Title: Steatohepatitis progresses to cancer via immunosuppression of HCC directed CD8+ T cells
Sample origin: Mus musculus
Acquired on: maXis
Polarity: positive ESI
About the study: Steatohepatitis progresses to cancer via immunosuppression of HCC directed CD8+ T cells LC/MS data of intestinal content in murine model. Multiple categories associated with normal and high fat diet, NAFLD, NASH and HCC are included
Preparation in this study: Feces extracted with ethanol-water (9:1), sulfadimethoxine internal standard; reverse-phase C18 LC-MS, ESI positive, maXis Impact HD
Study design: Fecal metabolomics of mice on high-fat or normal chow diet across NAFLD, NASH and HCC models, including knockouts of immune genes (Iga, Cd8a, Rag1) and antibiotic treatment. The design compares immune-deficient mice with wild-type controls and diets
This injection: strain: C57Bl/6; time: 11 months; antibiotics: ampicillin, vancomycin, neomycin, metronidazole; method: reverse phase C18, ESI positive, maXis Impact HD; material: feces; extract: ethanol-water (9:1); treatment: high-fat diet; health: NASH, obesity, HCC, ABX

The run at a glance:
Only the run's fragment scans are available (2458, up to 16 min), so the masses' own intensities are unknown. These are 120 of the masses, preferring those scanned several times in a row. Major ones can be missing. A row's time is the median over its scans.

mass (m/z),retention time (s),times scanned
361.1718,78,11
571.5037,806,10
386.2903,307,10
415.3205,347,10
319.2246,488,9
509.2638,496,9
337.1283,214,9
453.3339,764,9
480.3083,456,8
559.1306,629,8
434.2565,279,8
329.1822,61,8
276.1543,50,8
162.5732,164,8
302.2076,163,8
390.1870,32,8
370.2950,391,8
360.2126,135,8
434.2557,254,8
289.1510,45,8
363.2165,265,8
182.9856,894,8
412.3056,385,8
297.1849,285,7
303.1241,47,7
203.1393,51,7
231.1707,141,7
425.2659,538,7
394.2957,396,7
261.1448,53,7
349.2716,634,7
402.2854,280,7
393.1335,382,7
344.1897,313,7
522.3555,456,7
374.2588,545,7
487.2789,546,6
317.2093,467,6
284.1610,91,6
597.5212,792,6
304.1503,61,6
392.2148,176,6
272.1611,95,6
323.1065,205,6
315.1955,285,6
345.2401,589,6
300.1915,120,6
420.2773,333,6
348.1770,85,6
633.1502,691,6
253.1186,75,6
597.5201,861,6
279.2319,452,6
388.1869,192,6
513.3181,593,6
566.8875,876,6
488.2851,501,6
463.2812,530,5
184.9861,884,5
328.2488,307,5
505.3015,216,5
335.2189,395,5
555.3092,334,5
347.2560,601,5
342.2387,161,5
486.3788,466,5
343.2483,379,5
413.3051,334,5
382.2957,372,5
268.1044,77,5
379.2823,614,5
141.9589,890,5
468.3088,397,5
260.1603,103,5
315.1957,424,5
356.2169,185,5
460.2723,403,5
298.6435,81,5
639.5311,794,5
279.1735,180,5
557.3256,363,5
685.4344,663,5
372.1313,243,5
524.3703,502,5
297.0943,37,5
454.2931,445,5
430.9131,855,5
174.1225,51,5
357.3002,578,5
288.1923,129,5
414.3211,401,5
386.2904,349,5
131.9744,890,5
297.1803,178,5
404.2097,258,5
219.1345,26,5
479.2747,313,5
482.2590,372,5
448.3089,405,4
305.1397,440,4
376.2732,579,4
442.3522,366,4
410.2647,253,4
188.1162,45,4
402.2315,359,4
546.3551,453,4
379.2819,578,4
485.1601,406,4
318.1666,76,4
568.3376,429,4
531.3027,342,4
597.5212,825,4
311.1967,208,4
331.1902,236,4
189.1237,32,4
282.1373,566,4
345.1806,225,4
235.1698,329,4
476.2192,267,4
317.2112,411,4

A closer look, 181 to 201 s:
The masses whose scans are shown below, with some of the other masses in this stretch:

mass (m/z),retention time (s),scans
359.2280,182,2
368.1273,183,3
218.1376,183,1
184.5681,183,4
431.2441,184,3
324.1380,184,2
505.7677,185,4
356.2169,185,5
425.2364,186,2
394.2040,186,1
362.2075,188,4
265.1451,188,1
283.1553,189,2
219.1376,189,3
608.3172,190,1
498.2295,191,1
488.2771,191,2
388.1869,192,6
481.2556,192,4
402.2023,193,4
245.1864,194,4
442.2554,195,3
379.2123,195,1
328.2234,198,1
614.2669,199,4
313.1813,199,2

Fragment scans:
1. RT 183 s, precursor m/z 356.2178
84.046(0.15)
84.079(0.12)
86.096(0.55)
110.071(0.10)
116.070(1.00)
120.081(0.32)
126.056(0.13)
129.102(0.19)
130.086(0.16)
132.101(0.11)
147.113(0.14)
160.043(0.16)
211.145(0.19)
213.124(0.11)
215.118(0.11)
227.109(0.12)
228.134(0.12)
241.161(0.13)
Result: Best ion formula, uncertain: C17H30N3O5+. A better scan would help confirm this.
Fragment ions: 84.046 C4H6NO+; 86.096 C5H12N+; 110.071 C5H8N3+; 116.070 C5H10NO2+; 120.081 C8H10N+; 126.056 C6H8NO2+; 129.102 C6H13N2O+; 130.086 C6H12NO2+; 132.101 C6H14NO2+; 147.113 C6H15N2O2+; 211.145 C11H19N2O2+; 213.124 C10H17N2O3+; 227.109 C15H15O2+; 228.134 C10H18N3O3+

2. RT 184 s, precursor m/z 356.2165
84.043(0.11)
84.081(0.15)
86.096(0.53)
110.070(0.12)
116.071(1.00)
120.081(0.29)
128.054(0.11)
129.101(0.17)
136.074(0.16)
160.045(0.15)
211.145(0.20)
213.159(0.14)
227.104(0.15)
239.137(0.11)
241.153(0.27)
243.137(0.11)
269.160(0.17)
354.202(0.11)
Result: Best ion formula, uncertain: C17H30N3O5+. A better scan would help confirm this.
Fragment ions: 84.043 C4H6NO+; 84.081 C5H10N+; 86.096 C5H12N+; 110.070 C5H8N3+; 116.071 C5H10NO2+; 120.081 C8H10N+; 129.101 C6H13N2O+; 211.145 C11H19N2O2+; 213.159 C11H21N2O2+; 227.104 C10H15N2O4+; 239.137 C12H19N2O3+; 241.153 C12H21N2O3+

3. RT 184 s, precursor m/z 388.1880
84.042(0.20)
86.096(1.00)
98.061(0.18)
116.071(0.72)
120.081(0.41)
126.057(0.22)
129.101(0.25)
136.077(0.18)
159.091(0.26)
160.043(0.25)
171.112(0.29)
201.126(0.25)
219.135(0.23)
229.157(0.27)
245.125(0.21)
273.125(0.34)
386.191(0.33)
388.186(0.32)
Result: Ion C20H26N3O5+, likely [M+H]+ of C20H25N3O5; structure open. Class: Carboxylic acids and derivatives. A better scan would help confirm this.
Fragment ions: 86.096 C5H12N+; 98.061 C5H8NO+; 116.071 C5H10NO2+; 120.081 C8H10N+; 126.057 C6H8NO2+; 129.101 C6H13N2O+; 136.077 C8H10NO+; 159.091 C10H11N2+; 171.112 C8H15N2O2+; 219.135 C9H19N2O4+; 273.125 C15H17N2O3+; 388.186 C20H26N3O5+ (precursor)
Ranked candidates for C20H25N3O5 [M+H]+: O=CN1CCCC1C(=O)NC(Cc1ccccc1)C(=O)N1CCCC1C(=O)O (in silico): 0.18; not listed: 0.82

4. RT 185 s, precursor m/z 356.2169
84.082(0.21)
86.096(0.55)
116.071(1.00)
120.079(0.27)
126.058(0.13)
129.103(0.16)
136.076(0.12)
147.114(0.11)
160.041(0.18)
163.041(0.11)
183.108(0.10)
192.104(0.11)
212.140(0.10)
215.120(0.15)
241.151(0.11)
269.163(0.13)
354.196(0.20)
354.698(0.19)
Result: Best ion formula, uncertain: C17H30N3O5+. A better scan would help confirm this.
Fragment ions: 84.082 C5H10N+; 86.096 C5H12N+; 116.071 C5H10NO2+; 129.103 C6H13N2O+; 136.076 C8H10NO+; 147.114 C6H15N2O2+; 163.041 C9H7O3+; 192.104 C11H14NO2+; 212.140 C10H18N3O2+

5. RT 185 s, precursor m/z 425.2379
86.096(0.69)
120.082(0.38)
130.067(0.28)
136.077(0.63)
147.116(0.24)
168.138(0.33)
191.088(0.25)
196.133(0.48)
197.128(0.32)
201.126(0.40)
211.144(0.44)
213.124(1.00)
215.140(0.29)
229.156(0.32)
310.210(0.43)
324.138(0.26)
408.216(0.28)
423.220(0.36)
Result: Possibly a dimer of the ion at 213.124. Precursor loses NH3 to 408.216. By mass alone: 120.082 C8H10N+, 86.096 C5H12N+.

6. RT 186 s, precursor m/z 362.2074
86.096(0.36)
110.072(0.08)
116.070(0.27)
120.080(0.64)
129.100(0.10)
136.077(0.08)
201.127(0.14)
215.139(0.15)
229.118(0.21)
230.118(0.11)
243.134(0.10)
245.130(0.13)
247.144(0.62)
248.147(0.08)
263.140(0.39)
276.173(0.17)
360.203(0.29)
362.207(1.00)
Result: Ion C19H28N3O4+, likely [M+H]+ of C19H27N3O4; structure open. A better scan would help confirm this.
Fragment ions: 86.096 C5H12N+; 110.072 C5H8N3+; 116.070 C5H10NO2+; 120.080 C8H10N+; 136.077 C8H10NO+; 201.127 C14H17O+; 215.139 C10H19N2O3+; 229.118 C10H17N2O4+; 230.118 C14H16NO2+; 243.134 C11H19N2O4+; 245.130 C14H17N2O2+; 247.144 C14H19N2O2+; 263.140 C14H19N2O3+ loss of C5H9NO; 276.173 C15H22N3O2+ loss of C4H6O2; 362.207 C19H28N3O4+ (precursor)

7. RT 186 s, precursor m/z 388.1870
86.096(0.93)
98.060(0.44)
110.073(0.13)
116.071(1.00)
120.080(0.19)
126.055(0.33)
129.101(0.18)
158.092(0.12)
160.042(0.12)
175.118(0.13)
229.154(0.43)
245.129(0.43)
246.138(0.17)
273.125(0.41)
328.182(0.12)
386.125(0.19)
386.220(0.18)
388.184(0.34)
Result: Ion C20H26N3O5+, likely [M+H]+ of C20H25N3O5; structure open. Class: Carboxylic acids and derivatives. A better scan would help confirm this.
Fragment ions: 86.096 C5H12N+; 98.060 C5H8NO+; 116.071 C5H10NO2+; 120.080 C8H10N+; 126.055 C6H8NO2+; 129.101 C6H13N2O+; 158.092 C6H12N3O2+; 229.154 C11H21N2O3+; 245.129 C14H17N2O2+; 273.125 C15H17N2O3+; 388.184 C20H26N3O5+ (precursor)
Ranked candidates for C20H25N3O5 [M+H]+: O=CN1CCCC1C(=O)NC(Cc1ccccc1)C(=O)N1CCCC1C(=O)O (in silico): 0.16; not listed: 0.84

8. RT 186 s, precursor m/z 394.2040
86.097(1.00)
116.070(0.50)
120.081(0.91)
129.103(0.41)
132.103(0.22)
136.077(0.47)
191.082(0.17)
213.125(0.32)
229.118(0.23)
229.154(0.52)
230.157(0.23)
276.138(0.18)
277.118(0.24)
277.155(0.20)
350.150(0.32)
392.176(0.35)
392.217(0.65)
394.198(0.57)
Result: By mass alone: 116.070 C5H10NO2+, 86.097 C5H12N+.

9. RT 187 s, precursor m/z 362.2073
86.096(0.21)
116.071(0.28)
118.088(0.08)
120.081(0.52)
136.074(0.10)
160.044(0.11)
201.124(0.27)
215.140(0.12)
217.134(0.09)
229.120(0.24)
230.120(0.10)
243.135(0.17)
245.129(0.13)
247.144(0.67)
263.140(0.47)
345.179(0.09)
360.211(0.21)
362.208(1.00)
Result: Ion C19H28N3O4+, likely [M+H]+ of C19H27N3O4; structure open. Class: Carboxylic acids and derivatives.
Fragment ions: 86.096 C5H12N+; 116.071 C5H10NO2+; 118.088 C5H12NO2+; 120.081 C8H10N+; 201.124 C9H17N2O3+; 215.140 C10H19N2O3+; 217.134 C13H17N2O+; 229.120 C10H17N2O4+; 230.120 C14H16NO2+; 243.135 C11H19N2O4+; 245.129 C14H17N2O2+; 247.144 C14H19N2O2+; 263.140 C14H19N2O3+ loss of C5H9NO; 345.179 C19H25N2O4+ loss of NH3; 362.208 C19H28N3O4+ (precursor)

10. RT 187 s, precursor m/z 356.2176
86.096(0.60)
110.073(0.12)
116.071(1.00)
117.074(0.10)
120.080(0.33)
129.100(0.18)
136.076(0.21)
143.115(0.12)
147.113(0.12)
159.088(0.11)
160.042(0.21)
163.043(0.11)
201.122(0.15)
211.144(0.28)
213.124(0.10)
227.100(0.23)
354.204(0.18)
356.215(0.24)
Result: Ion C17H30N3O5+, likely [M+H]+ of C17H29N3O5; structure open. A better scan would help confirm this.
Fragment ions: 86.096 C5H12N+; 116.071 C5H10NO2+; 120.080 C8H10N+; 136.076 C8H10NO+; 147.113 C6H15N2O2+; 201.122 C9H17N2O3+; 211.144 C11H19N2O2+; 213.124 C10H17N2O3+; 356.215 C17H30N3O5+ (precursor)
Ranked candidates for C17H29N3O5 [M+H]+: CCCNC1OC1C(=O)NC(C(=O)N1CCCC1C(=O)O)C(C)CC: 0.11; CCCNC(=O)C1OC1NC(C(=O)N1CCCC1C(=O)O)C(C)CC: 0.04; not listed: 0.85

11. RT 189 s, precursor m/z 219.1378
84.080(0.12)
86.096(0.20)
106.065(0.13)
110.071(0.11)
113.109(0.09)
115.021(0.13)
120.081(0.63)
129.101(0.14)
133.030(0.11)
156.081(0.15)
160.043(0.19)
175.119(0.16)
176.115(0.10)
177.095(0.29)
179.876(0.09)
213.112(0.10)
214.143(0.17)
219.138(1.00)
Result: By mass alone: 113.109 C6H13N2+, 86.096 C5H12N+, 84.080 C5H10N+.

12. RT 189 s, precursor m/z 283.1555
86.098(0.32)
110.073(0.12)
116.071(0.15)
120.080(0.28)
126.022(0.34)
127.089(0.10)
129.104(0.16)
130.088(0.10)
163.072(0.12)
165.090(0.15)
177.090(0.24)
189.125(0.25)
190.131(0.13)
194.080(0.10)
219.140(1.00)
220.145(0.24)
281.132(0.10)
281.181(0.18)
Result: Precursor loses CH2O2 + H2O to 219.140. By mass alone: 130.088 C6H12NO2+, 129.104 C6H13N2O+, 116.071 C5H10NO2+, 86.098 C5H12N+.

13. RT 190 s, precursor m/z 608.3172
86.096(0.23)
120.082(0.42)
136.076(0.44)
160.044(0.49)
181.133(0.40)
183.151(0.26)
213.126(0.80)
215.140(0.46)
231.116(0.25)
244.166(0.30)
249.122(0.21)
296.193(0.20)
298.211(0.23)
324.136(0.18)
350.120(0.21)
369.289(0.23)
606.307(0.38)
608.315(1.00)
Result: By mass alone: 120.082 C8H10N+, 86.096 C5H12N+.

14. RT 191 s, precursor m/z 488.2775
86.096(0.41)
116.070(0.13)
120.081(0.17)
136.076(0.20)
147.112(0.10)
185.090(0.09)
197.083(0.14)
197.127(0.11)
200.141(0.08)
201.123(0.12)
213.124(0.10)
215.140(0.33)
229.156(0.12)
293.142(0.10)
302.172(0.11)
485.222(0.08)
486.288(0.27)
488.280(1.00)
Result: Best ion formula, uncertain: C26H38N3O6+. This ion alone may not settle the call.
Fragment ions: 86.096 C5H12N+; 116.070 C5H10NO2+; 120.081 C8H10N+; 136.076 C8H10NO+; 147.112 C6H15N2O2+; 197.083 C10H13O4+; 201.123 C9H17N2O3+; 213.124 C10H17N2O3+; 215.140 C10H19N2O3+; 229.156 C11H21N2O3+; 302.172 C13H24N3O5+; 488.280 C26H38N3O6+ (precursor)

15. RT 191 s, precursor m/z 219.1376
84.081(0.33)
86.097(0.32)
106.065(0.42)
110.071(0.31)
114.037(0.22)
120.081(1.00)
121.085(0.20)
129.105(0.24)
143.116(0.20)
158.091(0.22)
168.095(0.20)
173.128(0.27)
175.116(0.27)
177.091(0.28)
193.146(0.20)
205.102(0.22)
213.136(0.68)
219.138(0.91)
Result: Precursor loses C3H6 to 177.091. By mass alone: 86.097 C5H12N+, 84.081 C5H10N+.

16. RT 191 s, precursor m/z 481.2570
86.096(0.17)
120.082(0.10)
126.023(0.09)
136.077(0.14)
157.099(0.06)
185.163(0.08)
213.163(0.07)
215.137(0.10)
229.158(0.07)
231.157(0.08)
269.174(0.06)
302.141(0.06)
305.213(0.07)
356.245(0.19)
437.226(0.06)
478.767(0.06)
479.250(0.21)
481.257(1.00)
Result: By mass alone: 86.096 C5H12N+.

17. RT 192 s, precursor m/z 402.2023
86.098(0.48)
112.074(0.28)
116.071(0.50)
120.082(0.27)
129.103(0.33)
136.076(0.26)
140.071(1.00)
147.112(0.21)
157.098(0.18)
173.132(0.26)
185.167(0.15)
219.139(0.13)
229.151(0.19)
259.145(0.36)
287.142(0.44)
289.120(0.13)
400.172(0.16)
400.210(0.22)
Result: Ion C21H28N3O5+, likely [M+H]+ of C21H27N3O5; structure open. A better scan would help confirm this.
Fragment ions: 86.098 C5H12N+; 112.074 C6H10NO+; 116.071 C5H10NO2+; 120.082 C8H10N+; 129.103 C6H13N2O+; 136.076 C8H10NO+; 140.071 C7H10NO2+; 147.112 C6H15N2O2+; 157.098 C7H13N2O2+; 173.132 C13H17+; 185.167 C10H21N2O+; 219.139 C14H19O2+; 259.145 C15H19N2O2+; 289.120 C15H17N2O4+

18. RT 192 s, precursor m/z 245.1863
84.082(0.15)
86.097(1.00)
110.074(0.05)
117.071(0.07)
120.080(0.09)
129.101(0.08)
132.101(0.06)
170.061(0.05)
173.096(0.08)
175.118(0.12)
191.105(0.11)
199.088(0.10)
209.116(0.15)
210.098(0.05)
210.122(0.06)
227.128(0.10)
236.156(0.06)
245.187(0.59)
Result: Ion C12H25N2O3+, likely [M+H]+ of C12H24N2O3; structure open. Class: Carboxylic acids and derivatives.
Fragment ions: 84.082 C5H10N+; 86.097 C5H12N+; 117.071 C9H9+; 120.080 C8H10N+; 129.101 C6H13N2O+; 132.101 C6H14NO2+; 245.187 C12H25N2O3+ (precursor)
Ranked candidates for C12H24N2O3 [M+H]+: Leucylleucine, CC(C)CC(N)C(=O)NC(CC(C)C)C(=O)O: 0.06; H-Leu-Ile-OH, CCC(C)C(NC(=O)C(N)CC(C)C)C(=O)O: 0.04; not listed: 0.90

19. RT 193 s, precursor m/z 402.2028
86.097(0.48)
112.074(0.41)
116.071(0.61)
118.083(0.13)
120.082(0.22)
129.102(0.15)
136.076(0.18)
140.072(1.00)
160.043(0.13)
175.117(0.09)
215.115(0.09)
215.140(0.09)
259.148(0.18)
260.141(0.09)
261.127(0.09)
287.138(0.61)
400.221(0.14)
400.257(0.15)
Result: Ion C21H28N3O5+, likely [M+H]+ of C21H27N3O5; structure open. A better scan would help confirm this.
Fragment ions: 86.097 C5H12N+; 112.074 C6H10NO+; 116.071 C5H10NO2+; 120.082 C8H10N+; 129.102 C6H13N2O+; 136.076 C8H10NO+; 140.072 C7H10NO2+; 215.140 C10H19N2O3+; 259.148 C20H19+; 260.141 C14H18N3O2+; 287.138 C16H19N2O3+

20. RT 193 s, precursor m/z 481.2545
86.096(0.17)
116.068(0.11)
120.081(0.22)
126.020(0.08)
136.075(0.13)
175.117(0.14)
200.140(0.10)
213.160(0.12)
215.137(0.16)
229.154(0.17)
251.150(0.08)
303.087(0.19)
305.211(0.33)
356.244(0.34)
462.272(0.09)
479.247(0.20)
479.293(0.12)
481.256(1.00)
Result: By mass alone: 86.096 C5H12N+.

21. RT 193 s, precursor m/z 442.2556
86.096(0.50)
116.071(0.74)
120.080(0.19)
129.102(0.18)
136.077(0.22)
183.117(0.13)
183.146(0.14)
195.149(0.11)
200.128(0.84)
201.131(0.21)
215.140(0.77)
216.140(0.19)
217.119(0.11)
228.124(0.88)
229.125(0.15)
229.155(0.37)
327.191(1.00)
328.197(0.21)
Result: [M+H]+ of C21H35N3O7; a weak lead is COC(=O)CCC(=O)NC(CC(C)C)C(=O)NC(C(=O)N1CCCC1C(=O)O)C(C)C or something close to it. Class: Carboxylic acids and derivatives.
Fragment ions: 86.096 C5H12N+; 116.071 C5H10NO2+; 120.080 C8H10N+; 129.102 C6H13N2O+; 136.077 C8H10NO+; 183.117 C14H15+; 195.149 C11H19N2O+; 200.128 C10H18NO3+; 215.140 C10H19N2O3+; 216.140 C14H18NO+; 217.119 C9H17N2O4+; 228.124 C11H18NO4+; 229.155 C11H21N2O3+; 327.191 C16H27N2O5+
Ranked candidates for C21H35N3O7 [M+H]+: COC(=O)CCC(=O)NC(CC(C)C)C(=O)NC(C(=O)N1CCCC1C(=O)O)C(C)C: 0.11; CC(C)CC(NC(=O)CCCC(=O)O)C(=O)NC(C(=O)N1CCCC1C(=O)O)C(C)C (in silico): 0.03; not listed: 0.86

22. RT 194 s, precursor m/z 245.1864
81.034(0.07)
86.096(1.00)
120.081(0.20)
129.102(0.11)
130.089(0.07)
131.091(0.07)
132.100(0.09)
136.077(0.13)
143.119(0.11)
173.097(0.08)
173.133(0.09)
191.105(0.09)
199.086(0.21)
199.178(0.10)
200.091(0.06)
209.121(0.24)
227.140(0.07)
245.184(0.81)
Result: Ion C12H25N2O3+, likely [M+H]+ of C12H24N2O3; structure open. Class: Carboxylic acids and derivatives.
Fragment ions: 81.034 C5H5O+; 86.096 C5H12N+; 120.081 C8H10N+; 129.102 C6H13N2O+; 143.119 C7H15N2O+; 245.184 C12H25N2O3+ (precursor)
Ranked candidates for C12H24N2O3 [M+H]+: Leucylleucine, CC(C)CC(N)C(=O)NC(CC(C)C)C(=O)O: 0.07; H-Leu-Ile-OH, CCC(C)C(NC(=O)C(N)CC(C)C)C(=O)O: 0.04; not listed: 0.89

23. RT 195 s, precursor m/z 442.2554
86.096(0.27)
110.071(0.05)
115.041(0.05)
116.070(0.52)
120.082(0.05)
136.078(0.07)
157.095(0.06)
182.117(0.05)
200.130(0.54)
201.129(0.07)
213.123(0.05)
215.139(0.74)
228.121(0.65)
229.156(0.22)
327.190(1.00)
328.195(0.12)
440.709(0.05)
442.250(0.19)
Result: [M+H]+ of C21H35N3O7; a weak lead is COC(=O)CCC(=O)NC(CC(C)C)C(=O)NC(C(=O)N1CCCC1C(=O)O)C(C)C or something close to it. Class: Carboxylic acids and derivatives.
Fragment ions: 86.096 C5H12N+; 110.071 C5H8N3+; 115.041 C5H7O3+; 116.070 C5H10NO2+; 120.082 C8H10N+; 182.117 C10H16NO2+; 200.130 C10H18NO3+; 201.129 C14H17O+; 213.123 C10H17N2O3+; 215.139 C10H19N2O3+; 229.156 C11H21N2O3+; 327.190 C16H27N2O5+
Ranked candidates for C21H35N3O7 [M+H]+: COC(=O)CCC(=O)NC(CC(C)C)C(=O)NC(C(=O)N1CCCC1C(=O)O)C(C)C: 0.11; CC(C)CC(NC(=O)CCCC(=O)O)C(=O)NC(C(=O)N1CCCC1C(=O)O)C(C)C (in silico): 0.03; not listed: 0.86

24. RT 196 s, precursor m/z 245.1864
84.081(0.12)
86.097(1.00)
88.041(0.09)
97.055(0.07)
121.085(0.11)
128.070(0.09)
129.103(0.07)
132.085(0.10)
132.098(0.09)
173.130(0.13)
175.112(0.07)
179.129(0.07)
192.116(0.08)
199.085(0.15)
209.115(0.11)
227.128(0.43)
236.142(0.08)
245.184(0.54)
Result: Best ion formula, uncertain: C12H25N2O3+. Class: Carboxylic acids and derivatives.
Fragment ions: 84.081 C5H10N+; 86.097 C5H12N+; 88.041 C3H6NO2+; 121.085 C5H13O3+; 128.070 C6H10NO2+; 129.103 C6H13N2O+; 173.130 C8H17N2O2+ loss of C4H8O; 245.184 C12H25N2O3+ (precursor)

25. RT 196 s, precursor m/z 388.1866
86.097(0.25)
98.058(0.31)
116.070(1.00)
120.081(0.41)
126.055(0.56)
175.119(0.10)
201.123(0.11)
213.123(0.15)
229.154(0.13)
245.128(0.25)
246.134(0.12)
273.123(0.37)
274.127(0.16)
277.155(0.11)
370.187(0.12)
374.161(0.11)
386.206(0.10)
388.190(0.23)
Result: Ion C20H26N3O5+, likely [M+H]+ of C20H25N3O5; structure open. A better scan would help confirm this.
Fragment ions: 86.097 C5H12N+; 116.070 C5H10NO2+; 120.081 C8H10N+; 126.055 C6H8NO2+; 201.123 C9H17N2O3+; 213.123 C10H17N2O3+; 229.154 C11H21N2O3+; 245.128 C14H17N2O2+; 246.134 C11H20NO5+; 273.123 C15H17N2O3+; 277.155 C15H21N2O3+; 388.190 C20H26N3O5+ (precursor)
Ranked candidates for C20H25N3O5 [M+H]+: O=CN1CCCC1C(=O)NC(Cc1ccccc1)C(=O)N1CCCC1C(=O)O (in silico): 0.07; O=CNC(Cc1ccccc1)C(=O)N1CCCC1C(=O)N1CCCC1C(=O)O (in silico): 0.06; O=C1CCN(C(=O)NC(Cc2ccccc2)C(=O)N2CCCC2C(=O)O)CC1: 0.04; not listed: 0.83

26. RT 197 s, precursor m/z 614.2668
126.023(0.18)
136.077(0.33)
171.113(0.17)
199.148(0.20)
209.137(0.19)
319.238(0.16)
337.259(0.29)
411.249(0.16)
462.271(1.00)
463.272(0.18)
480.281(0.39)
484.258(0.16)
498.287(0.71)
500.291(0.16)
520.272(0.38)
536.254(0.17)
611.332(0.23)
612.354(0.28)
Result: No annotation.

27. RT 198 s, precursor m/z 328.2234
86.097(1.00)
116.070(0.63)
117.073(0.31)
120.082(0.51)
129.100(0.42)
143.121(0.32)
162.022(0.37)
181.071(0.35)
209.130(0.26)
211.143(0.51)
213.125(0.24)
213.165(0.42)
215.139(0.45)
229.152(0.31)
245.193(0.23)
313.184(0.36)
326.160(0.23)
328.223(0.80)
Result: By mass alone: 116.070 C5H10NO2+, 86.097 C5H12N+.

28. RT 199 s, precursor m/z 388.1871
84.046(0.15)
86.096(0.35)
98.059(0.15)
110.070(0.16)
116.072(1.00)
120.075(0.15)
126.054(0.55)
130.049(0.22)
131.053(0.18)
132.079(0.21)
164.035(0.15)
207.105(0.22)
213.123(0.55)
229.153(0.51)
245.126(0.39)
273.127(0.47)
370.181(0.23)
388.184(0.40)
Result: Ion C20H26N3O5+, likely [M+H]+ of C20H25N3O5; structure open. A better scan would help confirm this.
Fragment ions: 84.046 C4H6NO+; 86.096 C5H12N+; 98.059 C5H8NO+; 110.070 C5H8N3+; 116.072 C5H10NO2+; 126.054 C6H8NO2+; 130.049 C5H8NO3+; 164.035 C8H6NO3+; 213.123 C10H17N2O3+; 229.153 C11H21N2O3+; 388.184 C20H26N3O5+ (precursor)
Ranked candidates for C20H25N3O5 [M+H]+: O=CN1CCCC1C(=O)NC(Cc1ccccc1)C(=O)N1CCCC1C(=O)O (in silico): 0.07; O=CNC(Cc1ccccc1)C(=O)N1CCCC1C(=O)N1CCCC1C(=O)O (in silico): 0.06; O=C1CCN(C(=O)NC(Cc2ccccc2)C(=O)N2CCCC2C(=O)O)CC1: 0.04; not listed: 0.83

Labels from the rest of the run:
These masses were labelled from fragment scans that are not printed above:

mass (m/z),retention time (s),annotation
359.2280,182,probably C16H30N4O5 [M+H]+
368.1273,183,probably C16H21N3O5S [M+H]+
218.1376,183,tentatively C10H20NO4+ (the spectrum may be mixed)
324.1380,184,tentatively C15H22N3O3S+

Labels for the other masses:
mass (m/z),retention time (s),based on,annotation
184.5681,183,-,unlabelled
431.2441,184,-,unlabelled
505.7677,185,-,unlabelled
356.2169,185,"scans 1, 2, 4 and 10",probably C17H29N3O5 [M+H]+
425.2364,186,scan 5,unlabelled
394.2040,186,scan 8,unlabelled
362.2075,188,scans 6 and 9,probably C19H27N3O4 [M+H]+
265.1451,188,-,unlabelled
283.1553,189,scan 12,unlabelled
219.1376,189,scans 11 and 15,unlabelled
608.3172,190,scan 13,unlabelled
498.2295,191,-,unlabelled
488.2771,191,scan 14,tentatively C26H38N3O6+
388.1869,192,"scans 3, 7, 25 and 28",probably C20H25N3O5 [M+H]+
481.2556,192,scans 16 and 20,unlabelled
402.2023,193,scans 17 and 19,probably C21H27N3O5 [M+H]+
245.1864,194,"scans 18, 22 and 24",probably C12H24N2O3 [M+H]+
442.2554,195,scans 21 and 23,"tentatively COC(=O)CCC(=O)NC(CC(C)C)C(=O)NC(C(=O)N1CCCC1C(=O)O)C(C)C or an isomer, C21H35N3O7 [M+H]+"
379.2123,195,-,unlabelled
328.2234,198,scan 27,unlabelled
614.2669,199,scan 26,unlabelled
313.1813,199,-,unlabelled